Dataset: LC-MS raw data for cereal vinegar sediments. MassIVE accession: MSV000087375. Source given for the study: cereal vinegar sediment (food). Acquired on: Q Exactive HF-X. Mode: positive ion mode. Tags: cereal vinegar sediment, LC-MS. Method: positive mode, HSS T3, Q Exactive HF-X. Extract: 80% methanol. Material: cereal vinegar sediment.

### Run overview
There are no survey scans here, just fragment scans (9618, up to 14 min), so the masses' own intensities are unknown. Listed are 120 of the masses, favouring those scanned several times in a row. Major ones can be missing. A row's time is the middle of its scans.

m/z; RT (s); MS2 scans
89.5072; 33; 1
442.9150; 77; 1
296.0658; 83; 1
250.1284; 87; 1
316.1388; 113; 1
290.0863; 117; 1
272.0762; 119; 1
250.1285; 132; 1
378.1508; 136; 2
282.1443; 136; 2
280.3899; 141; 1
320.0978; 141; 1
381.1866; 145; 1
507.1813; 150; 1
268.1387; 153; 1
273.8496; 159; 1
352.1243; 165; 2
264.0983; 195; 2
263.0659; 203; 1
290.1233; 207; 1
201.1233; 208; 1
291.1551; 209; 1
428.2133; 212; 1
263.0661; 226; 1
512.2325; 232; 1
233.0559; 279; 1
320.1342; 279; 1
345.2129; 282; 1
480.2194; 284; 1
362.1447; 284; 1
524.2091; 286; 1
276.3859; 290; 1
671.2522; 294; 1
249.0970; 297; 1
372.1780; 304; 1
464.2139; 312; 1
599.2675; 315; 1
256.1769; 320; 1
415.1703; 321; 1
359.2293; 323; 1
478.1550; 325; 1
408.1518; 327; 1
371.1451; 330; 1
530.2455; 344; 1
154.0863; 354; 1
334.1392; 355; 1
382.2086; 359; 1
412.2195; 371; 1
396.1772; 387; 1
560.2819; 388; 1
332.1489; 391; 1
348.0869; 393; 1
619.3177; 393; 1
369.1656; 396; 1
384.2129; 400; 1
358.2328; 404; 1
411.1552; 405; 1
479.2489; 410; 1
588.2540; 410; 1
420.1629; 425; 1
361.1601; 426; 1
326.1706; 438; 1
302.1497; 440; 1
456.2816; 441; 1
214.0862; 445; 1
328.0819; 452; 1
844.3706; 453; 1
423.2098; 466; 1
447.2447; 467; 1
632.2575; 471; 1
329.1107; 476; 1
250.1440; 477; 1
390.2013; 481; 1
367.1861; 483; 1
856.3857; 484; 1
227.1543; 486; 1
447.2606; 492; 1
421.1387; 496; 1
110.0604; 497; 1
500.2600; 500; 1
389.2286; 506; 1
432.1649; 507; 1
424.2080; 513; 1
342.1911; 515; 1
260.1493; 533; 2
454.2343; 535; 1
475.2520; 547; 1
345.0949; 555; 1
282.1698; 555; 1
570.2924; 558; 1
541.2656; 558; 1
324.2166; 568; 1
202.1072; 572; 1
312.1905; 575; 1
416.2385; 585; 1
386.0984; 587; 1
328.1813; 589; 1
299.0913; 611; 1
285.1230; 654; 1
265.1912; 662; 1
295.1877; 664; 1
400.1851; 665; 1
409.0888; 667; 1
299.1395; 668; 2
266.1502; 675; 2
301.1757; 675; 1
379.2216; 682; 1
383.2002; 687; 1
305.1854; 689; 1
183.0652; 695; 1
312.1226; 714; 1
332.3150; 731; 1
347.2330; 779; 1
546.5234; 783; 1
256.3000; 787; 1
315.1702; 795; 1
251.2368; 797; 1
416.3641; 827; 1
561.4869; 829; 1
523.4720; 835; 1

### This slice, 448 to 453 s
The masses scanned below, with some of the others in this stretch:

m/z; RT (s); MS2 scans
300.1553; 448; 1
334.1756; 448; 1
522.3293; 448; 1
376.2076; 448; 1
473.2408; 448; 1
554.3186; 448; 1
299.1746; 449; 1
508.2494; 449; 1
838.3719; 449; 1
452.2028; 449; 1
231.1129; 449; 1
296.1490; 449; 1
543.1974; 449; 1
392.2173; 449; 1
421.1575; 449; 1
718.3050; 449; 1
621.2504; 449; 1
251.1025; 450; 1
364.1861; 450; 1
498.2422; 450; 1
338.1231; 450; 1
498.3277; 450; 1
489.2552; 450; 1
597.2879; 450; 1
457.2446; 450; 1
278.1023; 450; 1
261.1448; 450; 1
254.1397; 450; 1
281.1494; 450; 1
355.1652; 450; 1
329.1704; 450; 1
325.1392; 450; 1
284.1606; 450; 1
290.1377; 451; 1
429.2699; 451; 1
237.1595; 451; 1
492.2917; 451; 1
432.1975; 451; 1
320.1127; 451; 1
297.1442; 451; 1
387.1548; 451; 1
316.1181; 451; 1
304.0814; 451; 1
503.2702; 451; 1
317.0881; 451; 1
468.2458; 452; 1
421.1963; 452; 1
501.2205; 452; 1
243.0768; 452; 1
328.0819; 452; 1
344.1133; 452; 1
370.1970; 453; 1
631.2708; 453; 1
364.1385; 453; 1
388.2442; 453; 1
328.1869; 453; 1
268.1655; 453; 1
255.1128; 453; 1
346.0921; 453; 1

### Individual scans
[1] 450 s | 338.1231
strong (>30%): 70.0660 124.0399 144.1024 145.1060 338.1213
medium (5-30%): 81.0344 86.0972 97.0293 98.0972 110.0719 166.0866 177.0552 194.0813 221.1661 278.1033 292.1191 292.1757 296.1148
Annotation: Ion formula probably C16H20NO7+.
Peak assignments:
- m/z 70.0660 C4H8N+
- m/z 81.0344 C5H5O+
- m/z 86.0972 C5H12N+
- m/z 97.0293 C5H5O2+
- m/z 98.0972 C6H12N+
- m/z 124.0399 C6H6NO2+
- m/z 144.1024 C7H14NO2+ loss of C9H6O5
- m/z 166.0866 C9H12NO2+ loss of C7H8O5
- m/z 177.0552 C10H9O3+ loss of C6H11NO4
- m/z 194.0813 C10H12NO3+ loss of C6H8O4
- m/z 278.1033 C14H16NO5+ loss of C2H4O2
- m/z 292.1191 C15H18NO5+ loss of CH2O2
- m/z 296.1148 C14H18NO6+ loss of C2H2O
- m/z 338.1213 C16H20NO7+ precursor

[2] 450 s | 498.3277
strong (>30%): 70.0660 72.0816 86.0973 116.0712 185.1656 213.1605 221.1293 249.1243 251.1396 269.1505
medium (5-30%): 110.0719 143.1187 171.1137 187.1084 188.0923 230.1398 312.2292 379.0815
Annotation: C24H44N5O6+; most likely C24H43N5O6 as [M+H]+. No structure assigned. Class: Polypeptides.
Peak assignments:
- m/z 70.0660 C4H8N+
- m/z 72.0816 C4H10N+
- m/z 86.0973 C5H12N+
- m/z 110.0719 C5H8N3+
- m/z 116.0712 C5H10NO2+
- m/z 143.1187 C7H15N2O+
- m/z 171.1137 C8H15N2O2+
- m/z 185.1656 C10H21N2O+
- m/z 187.1084 C8H15N2O3+
- m/z 188.0923 C8H14NO4+
- m/z 213.1605 C11H21N2O2+
- m/z 221.1293 C12H17N2O2+
- m/z 230.1398 C11H20NO4+
- m/z 249.1243 C13H17N2O3+
- m/z 251.1396 C13H19N2O3+
- m/z 269.1505 C13H21N2O4+
- m/z 312.2292 C16H30N3O3+ loss of C8H14N2O3

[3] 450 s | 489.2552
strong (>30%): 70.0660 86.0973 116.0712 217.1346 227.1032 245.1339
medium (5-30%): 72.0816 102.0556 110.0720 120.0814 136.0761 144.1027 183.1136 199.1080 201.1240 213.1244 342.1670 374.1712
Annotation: Ion formula probably C21H37N4O9+.
Peak assignments:
- m/z 70.0660 C4H8N+
- m/z 72.0816 C4H10N+
- m/z 86.0973 C5H12N+
- m/z 102.0556 C4H8NO2+
- m/z 110.0720 C5H8N3+
- m/z 116.0712 C5H10NO2+
- m/z 120.0814 C8H10N+
- m/z 136.0761 C8H10NO+
- m/z 144.1027 C7H14NO2+
- m/z 183.1136 C9H15N2O2+
- m/z 199.1080 C9H15N2O3+
- m/z 201.1240 C9H17N2O3+
- m/z 213.1244 C10H17N2O3+
- m/z 217.1346 C13H17N2O+
- m/z 227.1032 C10H15N2O4+
- m/z 245.1339 C19H17+
- m/z 342.1670 C15H24N3O6+ loss of C6H13NO3
- m/z 374.1712 C16H26N2O8+•

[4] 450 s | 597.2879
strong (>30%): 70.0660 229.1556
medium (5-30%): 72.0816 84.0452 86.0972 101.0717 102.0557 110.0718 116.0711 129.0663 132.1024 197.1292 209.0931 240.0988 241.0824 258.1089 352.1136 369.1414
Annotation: C26H41N6O10+; most likely C26H40N6O10 as [M+H]+. No structure assigned.
Peak assignments:
- m/z 70.0660 C4H8N+
- m/z 72.0816 C4H10N+
- m/z 84.0452 C4H6NO+
- m/z 86.0972 C5H12N+
- m/z 101.0717 C4H9N2O+
- m/z 102.0557 C4H8NO2+
- m/z 110.0718 C5H8N3+
- m/z 116.0711 C5H10NO2+
- m/z 129.0663 C5H9N2O2+
- m/z 132.1024 C6H14NO2+
- m/z 197.1292 C10H17N2O2+
- m/z 209.0931 C10H13N2O3+
- m/z 229.1556 C11H21N2O3+
- m/z 240.0988 C10H14N3O4+
- m/z 241.0824 C10H13N2O5+
- m/z 258.1089 C10H16N3O5+
- m/z 369.1414 C15H21N4O7+

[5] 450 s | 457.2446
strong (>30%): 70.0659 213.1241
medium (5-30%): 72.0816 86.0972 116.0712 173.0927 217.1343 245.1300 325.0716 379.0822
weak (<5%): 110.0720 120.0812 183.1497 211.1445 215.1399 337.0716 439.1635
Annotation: C24H33N4O5+; most likely C24H32N4O5 as [M+H]+. No structure assigned.
Candidates for C24H32N4O5 [M+H]+, with the chance of each:
- 0.11 O=C(NC(Cc1ccccc1)C(=O)N1CCCC1C(=O)N1CCCC1C(=O)O)C1CCCN1 (in silico)
- 0.06 NC(Cc1ccccc1)C(=O)N1CCCC1C(=O)N1CCCC1C(=O)N1CCCC1C(=O)O (in silico)
- 0.83 other
Peak assignments:
- m/z 70.0659 C4H8N+
- m/z 72.0816 C4H10N+
- m/z 86.0972 C5H12N+
- m/z 116.0712 C5H10NO2+
- m/z 173.0927 C7H13N2O3+
- m/z 211.1445 C11H19N2O2+
- m/z 213.1241 C10H17N2O3+
- m/z 217.1343 C13H17N2O+
- m/z 245.1300 C14H17N2O2+

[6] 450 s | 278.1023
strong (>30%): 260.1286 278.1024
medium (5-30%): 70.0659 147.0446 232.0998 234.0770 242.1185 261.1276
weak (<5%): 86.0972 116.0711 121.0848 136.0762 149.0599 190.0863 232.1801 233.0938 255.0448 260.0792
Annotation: Ion formula probably C14H16NO5+.

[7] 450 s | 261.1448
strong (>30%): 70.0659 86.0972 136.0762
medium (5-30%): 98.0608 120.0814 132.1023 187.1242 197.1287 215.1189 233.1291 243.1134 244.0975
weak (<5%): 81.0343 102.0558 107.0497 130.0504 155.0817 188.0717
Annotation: C11H21N2O5+; most likely C11H20N2O5 as [M+H]+. No structure assigned. Class: Carboxylic acids and derivatives.
Peak assignments:
- m/z 70.0659 C4H8N+ loss of C7H13NO5
- m/z 81.0343 C5H5O+ loss of C6H16N2O4
- m/z 86.0972 C5H12N+ loss of C6H9NO5
- m/z 98.0608 C5H8NO+ loss of C6H13NO4
- m/z 102.0558 C4H8NO2+ loss of C7H13NO3
- m/z 107.0497 C7H7O+
- m/z 120.0814 C8H10N+
- m/z 130.0504 C5H8NO3+ loss of C6H13NO2
- m/z 132.1023 C6H14NO2+ loss of C5H7NO3
- m/z 136.0762 C8H10NO+
- m/z 155.0817 C7H11N2O2+ loss of C4H10O3
- m/z 197.1287 C10H17N2O2+ loss of CH2O2 + H2O

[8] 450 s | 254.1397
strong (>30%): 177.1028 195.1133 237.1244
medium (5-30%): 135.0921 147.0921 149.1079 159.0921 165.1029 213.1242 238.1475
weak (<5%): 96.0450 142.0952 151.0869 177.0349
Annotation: Ion formula probably C13H20NO4+. A better scan would help confirm this. Some main peaks are unassigned, so the spectrum may be mixed.

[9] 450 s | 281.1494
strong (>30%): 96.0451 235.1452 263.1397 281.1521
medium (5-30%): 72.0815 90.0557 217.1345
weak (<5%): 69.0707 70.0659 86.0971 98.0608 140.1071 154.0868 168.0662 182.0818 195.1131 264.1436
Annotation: Composition C14H21N2O4+; not identified further.
Peak assignments:
- m/z 69.0707 C5H9+
- m/z 70.0659 C4H8N+
- m/z 72.0815 C4H10N+
- m/z 86.0971 C5H12N+ loss of C9H9NO4
- m/z 90.0557 C3H8NO2+ loss of C11H13NO2
- m/z 96.0451 C5H6NO+ loss of C9H15NO3
- m/z 154.0868 C8H12NO2+ loss of C6H9NO2
- m/z 168.0662 C8H10NO3+ loss of C6H11NO
- m/z 217.1345 C13H17N2O+ loss of CH2O2 + H2O
- m/z 235.1452 C13H19N2O2+ loss of CH2O2
- m/z 263.1397 C14H19N2O3+ loss of H2O
- m/z 281.1521 C14H21N2O4+ precursor

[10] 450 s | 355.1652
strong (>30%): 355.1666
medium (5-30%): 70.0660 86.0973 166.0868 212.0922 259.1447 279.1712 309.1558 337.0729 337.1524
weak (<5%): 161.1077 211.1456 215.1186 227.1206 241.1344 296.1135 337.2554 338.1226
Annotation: Ion formula probably C20H23N2O4+.
Peak assignments:
- m/z 70.0660 C4H8N+
- m/z 86.0973 C5H12N+
- m/z 161.1077 C10H13N2+ loss of C10H10O4
- m/z 166.0868 C9H12NO2+ loss of C11H11NO2
- m/z 212.0922 C10H14NO4+ loss of C10H9N
- m/z 215.1186 C13H15N2O+ loss of C7H8O3
- m/z 241.1344 C15H17N2O+ loss of C5H6O3
- m/z 259.1447 C15H19N2O2+ loss of C5H4O2
- m/z 355.1666 C20H23N2O4+ precursor

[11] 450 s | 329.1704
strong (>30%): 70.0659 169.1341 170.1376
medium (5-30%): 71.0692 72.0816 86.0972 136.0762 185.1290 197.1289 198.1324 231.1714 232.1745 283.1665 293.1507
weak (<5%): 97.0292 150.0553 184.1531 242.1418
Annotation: Ion formula probably C15H25N2O6+.
Peak assignments:
- m/z 70.0659 C4H8N+
- m/z 72.0816 C4H10N+
- m/z 86.0972 C5H12N+
- m/z 97.0292 C5H5O2+
- m/z 136.0762 C8H10NO+ loss of C7H15NO5
- m/z 150.0553 C8H8NO2+ loss of C7H17NO4
- m/z 169.1341 C9H17N2O+ loss of C6H8O5
- m/z 185.1290 C9H17N2O2+ loss of C6H8O4
- m/z 197.1289 C10H17N2O2+ loss of C5H8O4
- m/z 231.1714 C11H23N2O3+ loss of C4H2O3
- m/z 283.1665 C14H23N2O4+ loss of CH2O2
- m/z 293.1507 C15H21N2O4+ loss of 2 H2O

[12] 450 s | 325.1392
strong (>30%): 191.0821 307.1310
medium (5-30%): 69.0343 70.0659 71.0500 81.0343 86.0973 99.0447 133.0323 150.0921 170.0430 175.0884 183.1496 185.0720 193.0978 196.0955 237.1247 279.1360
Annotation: [M+H]+ of C15H20N2O6, probably Quinoxalinedione + 2Methyl +, Cc1cc2[nH]c(=O)c(=O)n(CC(O)C(O)C(O)CO)c2cc1C. Class: Diazanaphthalenes.
Candidates for C15H20N2O6 [M+H]+, with the chance of each:
- 0.78 Quinoxalinedione + 2Methyl +, Cc1cc2[nH]c(=O)c(=O)n(CC(O)C(O)C(O)CO)c2cc1C
- 0.22 other
Peak assignments:
- m/z 69.0343 C4H5O+
- m/z 70.0659 C4H8N+
- m/z 71.0500 C4H7O+
- m/z 81.0343 C5H5O+
- m/z 86.0973 C5H12N+
- m/z 99.0447 C5H7O2+
- m/z 150.0921 C9H12NO+ loss of C6H9NO5
- m/z 175.0884 C10H11N2O+ loss of C5H10O5
- m/z 191.0821 C10H11N2O2+ from *n1c(=O)c(=O)[nH]c2cc(C)c(C)cc21
- m/z 193.0978 C10H13N2O2+ loss of C5H8O4
- m/z 237.1247 C12H17N2O3+ loss of C3H4O3
- m/z 279.1360 C14H19N2O4+ loss of CH2O2
- m/z 307.1310 C15H19N2O5+ loss of H2O

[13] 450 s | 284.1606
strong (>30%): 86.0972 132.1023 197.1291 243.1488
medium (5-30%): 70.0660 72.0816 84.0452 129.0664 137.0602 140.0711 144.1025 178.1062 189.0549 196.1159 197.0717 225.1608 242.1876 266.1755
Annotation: Ion formula probably C13H22N3O4+.
Peak assignments:
- m/z 70.0660 C4H8N+
- m/z 72.0816 C4H10N+
- m/z 84.0452 C4H6NO+
- m/z 86.0972 C5H12N+ loss of C8H10N2O4
- m/z 129.0664 C5H9N2O2+ loss of C8H13NO2
- m/z 132.1023 C6H14NO2+ loss of C7H8N2O2
- m/z 137.0602 C8H9O2+ loss of C5H13N3O2
- m/z 140.0711 C7H10NO2+ loss of C6H12N2O2
- m/z 144.1025 C7H14NO2+ loss of C6H8N2O2
- m/z 197.1291 C10H17N2O2+ loss of C3H5NO2
- m/z 225.1608 C12H21N2O2+ loss of CHNO2

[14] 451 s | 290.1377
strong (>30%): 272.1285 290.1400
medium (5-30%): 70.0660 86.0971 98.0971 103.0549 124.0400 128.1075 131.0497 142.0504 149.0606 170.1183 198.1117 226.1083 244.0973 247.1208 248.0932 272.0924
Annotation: Ion formula probably C16H20NO4+.
Peak assignments:
- m/z 70.0660 C4H8N+
- m/z 86.0971 C5H12N+
- m/z 98.0971 C6H12N+ loss of C10H8O4
- m/z 103.0549 C8H7+ loss of C8H13NO4
- m/z 124.0400 C6H6NO2+ loss of C10H14O2
- m/z 128.1075 C7H14NO+ loss of C9H6O3
- m/z 131.0497 C9H7O+ loss of C7H13NO3
- m/z 142.0504 C6H8NO3+ loss of C10H12O
- m/z 149.0606 C9H9O2+ loss of C7H11NO2
- m/z 170.1183 C9H16NO2+ loss of C7H4O2
- m/z 226.1083 C11H16NO4+ loss of C5H4
- m/z 244.0973 C14H14NO3+ loss of C2H6O
- m/z 247.1208 C14H17NO3+•
- m/z 248.0932 C13H14NO4+ loss of C3H6
- m/z 272.1285 C16H18NO3+ loss of H2O
- m/z 290.1400 C16H20NO4+ precursor

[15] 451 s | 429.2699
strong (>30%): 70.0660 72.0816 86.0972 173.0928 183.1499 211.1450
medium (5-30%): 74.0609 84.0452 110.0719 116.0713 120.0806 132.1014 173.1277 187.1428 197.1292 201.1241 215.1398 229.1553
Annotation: Ion formula probably C20H37N4O6+. This ion alone may not settle the call.
Peak assignments:
- m/z 70.0660 C4H8N+
- m/z 72.0816 C4H10N+
- m/z 74.0609 C3H8NO+
- m/z 84.0452 C4H6NO+
- m/z 86.0972 C5H12N+
- m/z 110.0719 C5H8N3+
- m/z 116.0713 C5H10NO2+
- m/z 120.0806 C8H10N+
- m/z 173.0928 C7H13N2O3+
- m/z 183.1499 C10H19N2O+
- m/z 197.1292 C10H17N2O2+
- m/z 201.1241 C9H17N2O3+
- m/z 211.1450 C11H19N2O2+
- m/z 215.1398 C10H19N2O3+
- m/z 229.1553 C11H21N2O3+

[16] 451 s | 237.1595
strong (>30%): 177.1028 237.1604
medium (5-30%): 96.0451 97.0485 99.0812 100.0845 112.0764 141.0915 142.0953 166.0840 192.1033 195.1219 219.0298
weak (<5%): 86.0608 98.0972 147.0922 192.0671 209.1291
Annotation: Ion formula probably C13H21N2O2+. This ion alone may not settle the call.
Peak assignments:
- m/z 86.0608 C4H8NO+ loss of C9H13NO
- m/z 96.0451 C5H6NO+ loss of C8H15NO
- m/z 98.0972 C6H12N+ loss of C7H9NO2
- m/z 99.0812 C6H11O+ loss of C7H10N2O
- m/z 112.0764 C6H10NO+ loss of C7H11NO
- m/z 141.0915 C8H13O2+ loss of C5H8N2
- m/z 147.0922 C9H11N2+ loss of C4H10O2
- m/z 177.1028 C10H13N2O+ loss of C3H8O
- m/z 192.1033 C11H14NO2+ loss of C2H7N
- m/z 209.1291 C11H17N2O2+ loss of C2H4
- m/z 237.1604 C13H21N2O2+ precursor

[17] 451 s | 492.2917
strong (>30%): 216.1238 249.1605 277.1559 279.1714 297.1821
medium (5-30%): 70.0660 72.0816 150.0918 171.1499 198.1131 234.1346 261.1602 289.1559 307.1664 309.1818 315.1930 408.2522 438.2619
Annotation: Ion formula probably C22H42N3O9+.
Peak assignments:
- m/z 70.0660 C4H8N+
- m/z 72.0816 C4H10N+
- m/z 150.0918 C9H12NO+
- m/z 171.1499 C9H19N2O+
- m/z 198.1131 C10H16NO3+
- m/z 216.1238 C10H18NO4+
- m/z 234.1346 C10H20NO5+
- m/z 249.1605 C14H21N2O2+
- m/z 261.1602 C15H21N2O2+
- m/z 297.1821 C15H25N2O4+ loss of C7H17NO5
- m/z 315.1930 C15H27N2O5+ loss of C7H15NO4
- m/z 408.2522 C21H34N3O5+
- m/z 438.2619 C22H36N3O6+ loss of 3 H2O

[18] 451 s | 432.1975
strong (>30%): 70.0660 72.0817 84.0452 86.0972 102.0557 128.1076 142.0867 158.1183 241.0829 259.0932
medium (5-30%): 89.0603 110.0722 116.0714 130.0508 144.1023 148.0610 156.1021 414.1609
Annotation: Candidate ion formulas, none certain: C18H30N3O9+, score 0.84. Assuming C18H30N3O9+: fragment formulas: 259.0932 C10H15N2O6+, 241.0829 C10H13N2O5+, 158.1183 C8H16NO2+, 156.1021 C8H14NO2+, 148.0610 C5H10NO4+, 144.1023 C7H14NO2+, 142.0867 C7H12NO2+, 130.0508 C5H8NO3+, 128.1076 C7H14NO+, 116.0714 C5H10NO2+, 110.0722 C5H8N3+, 102.0557 C4H8NO2+, 89.0603 C4H9O2+, 86.0972 C5H12N+, 84.0452 C4H6NO+, 72.0817 C4H10N+, 70.0660 C4H8N+. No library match.

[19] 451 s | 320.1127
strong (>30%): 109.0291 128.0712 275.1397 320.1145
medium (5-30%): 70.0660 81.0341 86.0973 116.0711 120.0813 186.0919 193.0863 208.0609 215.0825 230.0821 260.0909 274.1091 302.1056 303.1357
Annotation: C16H18NO6+; most likely C16H17NO6 as [M+H]+. No structure assigned.
Peak assignments:
- m/z 70.0660 C4H8N+
- m/z 81.0341 C5H5O+
- m/z 86.0973 C5H12N+
- m/z 109.0291 C6H5O2+
- m/z 116.0711 C5H10NO2+
- m/z 120.0813 C8H10N+
- m/z 128.0712 C6H10NO2+ loss of C10H8O4
- m/z 186.0919 C12H12NO+ loss of C4H6O5
- m/z 193.0863 C11H13O3+ loss of C5H5NO3
- m/z 208.0609 C10H10NO4+ loss of C6H8O2
- m/z 230.0821 C13H12NO3+ loss of C3H6O3
- m/z 274.1091 C15H16NO4+ loss of CH2O2
- m/z 320.1145 C16H18NO6+ precursor

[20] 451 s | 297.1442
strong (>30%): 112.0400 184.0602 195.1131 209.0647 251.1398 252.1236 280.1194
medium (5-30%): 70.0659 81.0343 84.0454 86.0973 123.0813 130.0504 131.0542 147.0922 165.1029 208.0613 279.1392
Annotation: Precursor loses NH3 to 280.1194, CH3NO to 252.1236, CH2O2 to 251.1398, C5H8O4 to 165.1029. By mass alone: 165.1029 C9H13N2O+, 147.0922 C9H11N2+, 130.0504 C5H8NO3+, 123.0813 C8H11O+, 112.0400 C5H6NO2+, 86.0973 C5H12N+, 84.0454 C4H6NO+, 81.0343 C5H5O+, 70.0659 C4H8N+. Commonly read as 86.0973 (leucine or isoleucine immonium), though other structures fit. No confident formula. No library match.

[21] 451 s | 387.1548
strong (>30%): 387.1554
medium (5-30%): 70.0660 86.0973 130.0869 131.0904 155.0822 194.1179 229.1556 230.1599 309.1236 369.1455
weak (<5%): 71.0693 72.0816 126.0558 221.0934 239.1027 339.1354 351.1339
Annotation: Ion formula probably C20H23N2O6+.
Peak assignments:
- m/z 70.0660 C4H8N+
- m/z 72.0816 C4H10N+
- m/z 86.0973 C5H12N+
- m/z 126.0558 C6H8NO2+
- m/z 130.0869 C6H12NO2+
- m/z 155.0822 C7H11N2O2+
- m/z 194.1179 C11H16NO2+ loss of C9H7NO4
- m/z 221.0934 C11H13N2O3+ loss of C9H10O3
- m/z 309.1236 C18H17N2O3+ loss of C2H6O3
- m/z 339.1354 C19H19N2O4+ loss of CH4O2
- m/z 369.1455 C20H21N2O5+ loss of H2O
- m/z 387.1554 C20H23N2O6+ precursor

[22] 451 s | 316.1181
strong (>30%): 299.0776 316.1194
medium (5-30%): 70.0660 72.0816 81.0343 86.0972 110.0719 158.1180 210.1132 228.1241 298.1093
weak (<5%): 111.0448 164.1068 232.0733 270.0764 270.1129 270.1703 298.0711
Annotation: Ion formula probably C17H18NO5+. This ion alone may not settle the call.

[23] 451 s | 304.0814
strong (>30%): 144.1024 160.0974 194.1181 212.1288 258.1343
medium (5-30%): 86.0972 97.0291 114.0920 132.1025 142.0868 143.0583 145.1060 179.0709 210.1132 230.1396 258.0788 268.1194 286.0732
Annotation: By mass alone: 160.0974 C7H14NO3+, 144.1024 C7H14NO2+, 142.0868 C7H12NO2+, 132.1025 C6H14NO2+, 114.0920 C6H12NO+, 97.0291 C5H5O2+, 86.0972 C5H12N+. No confident formula. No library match.

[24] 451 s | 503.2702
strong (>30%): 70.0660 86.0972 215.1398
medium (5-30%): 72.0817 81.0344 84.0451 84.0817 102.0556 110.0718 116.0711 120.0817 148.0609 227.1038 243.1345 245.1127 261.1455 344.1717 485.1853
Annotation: By mass alone: 120.0817 C8H10N+, 116.0711 C5H10NO2+, 110.0718 C5H8N3+, 102.0556 C4H8NO2+, 86.0972 C5H12N+, 84.0817 C5H10N+, 84.0451 C4H6NO+, 81.0344 C5H5O+, 72.0817 C4H10N+, 70.0660 C4H8N+. Commonly read as 86.0972 (leucine or isoleucine immonium), 70.0660 (proline immonium), though other structures fit. No confident formula. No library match.

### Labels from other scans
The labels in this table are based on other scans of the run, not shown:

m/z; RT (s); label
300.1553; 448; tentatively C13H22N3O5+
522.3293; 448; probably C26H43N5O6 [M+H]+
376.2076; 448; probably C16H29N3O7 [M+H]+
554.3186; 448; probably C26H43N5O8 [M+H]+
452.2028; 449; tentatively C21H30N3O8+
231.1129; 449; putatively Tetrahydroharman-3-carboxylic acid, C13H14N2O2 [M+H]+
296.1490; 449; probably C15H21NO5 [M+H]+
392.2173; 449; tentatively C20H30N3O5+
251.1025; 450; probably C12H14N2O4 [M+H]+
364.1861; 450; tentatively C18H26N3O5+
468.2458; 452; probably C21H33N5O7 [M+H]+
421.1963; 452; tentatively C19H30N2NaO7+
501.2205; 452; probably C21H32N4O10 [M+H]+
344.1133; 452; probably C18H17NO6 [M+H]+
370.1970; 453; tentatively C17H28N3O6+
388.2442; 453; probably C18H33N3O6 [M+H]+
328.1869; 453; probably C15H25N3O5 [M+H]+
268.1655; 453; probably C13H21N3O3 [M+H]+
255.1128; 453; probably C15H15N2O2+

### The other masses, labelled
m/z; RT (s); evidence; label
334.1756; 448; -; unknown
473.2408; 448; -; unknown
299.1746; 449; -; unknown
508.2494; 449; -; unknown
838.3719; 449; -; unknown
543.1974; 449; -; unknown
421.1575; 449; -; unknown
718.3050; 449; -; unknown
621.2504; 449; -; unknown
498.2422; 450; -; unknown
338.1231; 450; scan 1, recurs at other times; tentatively C16H20NO7+ (perhaps background, or a peak's tail)
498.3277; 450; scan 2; probably C24H43N5O6 [M+H]+
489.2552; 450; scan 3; tentatively C21H37N4O9+
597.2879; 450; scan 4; probably C26H40N6O10 [M+H]+
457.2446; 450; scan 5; probably C24H32N4O5 [M+H]+
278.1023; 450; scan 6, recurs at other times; tentatively C14H16NO5+ (perhaps background, or a peak's tail)
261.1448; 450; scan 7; probably C11H20N2O5 [M+H]+
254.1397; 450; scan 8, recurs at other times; tentatively C13H20NO4+ (the spectrum may be mixed) (perhaps background, or a peak's tail)
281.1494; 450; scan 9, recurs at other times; C14H21N2O4+ (perhaps background, or a peak's tail)
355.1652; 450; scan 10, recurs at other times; tentatively C20H23N2O4+ (perhaps background, or a peak's tail)
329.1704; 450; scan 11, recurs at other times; tentatively C15H25N2O6+ (perhaps background, or a peak's tail)
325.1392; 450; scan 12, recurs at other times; likely Quinoxalinedione + 2Methyl +, C15H20N2O6 [M+H]+ (perhaps background, or a peak's tail)
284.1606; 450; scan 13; tentatively C13H22N3O4+
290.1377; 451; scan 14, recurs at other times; tentatively C16H20NO4+ (perhaps background, or a peak's tail)
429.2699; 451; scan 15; tentatively C20H37N4O6+
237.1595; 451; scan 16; tentatively C13H21N2O2+
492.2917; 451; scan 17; tentatively C22H42N3O9+
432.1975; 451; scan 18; unknown
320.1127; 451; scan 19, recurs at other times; probably C16H17NO6 [M+H]+ (perhaps background, or a peak's tail)
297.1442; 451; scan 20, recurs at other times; unknown (perhaps background, or a peak's tail)
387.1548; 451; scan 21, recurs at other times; tentatively C20H23N2O6+ (perhaps background, or a peak's tail)
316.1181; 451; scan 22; tentatively C17H18NO5+
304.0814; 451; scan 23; unknown
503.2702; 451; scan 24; unknown
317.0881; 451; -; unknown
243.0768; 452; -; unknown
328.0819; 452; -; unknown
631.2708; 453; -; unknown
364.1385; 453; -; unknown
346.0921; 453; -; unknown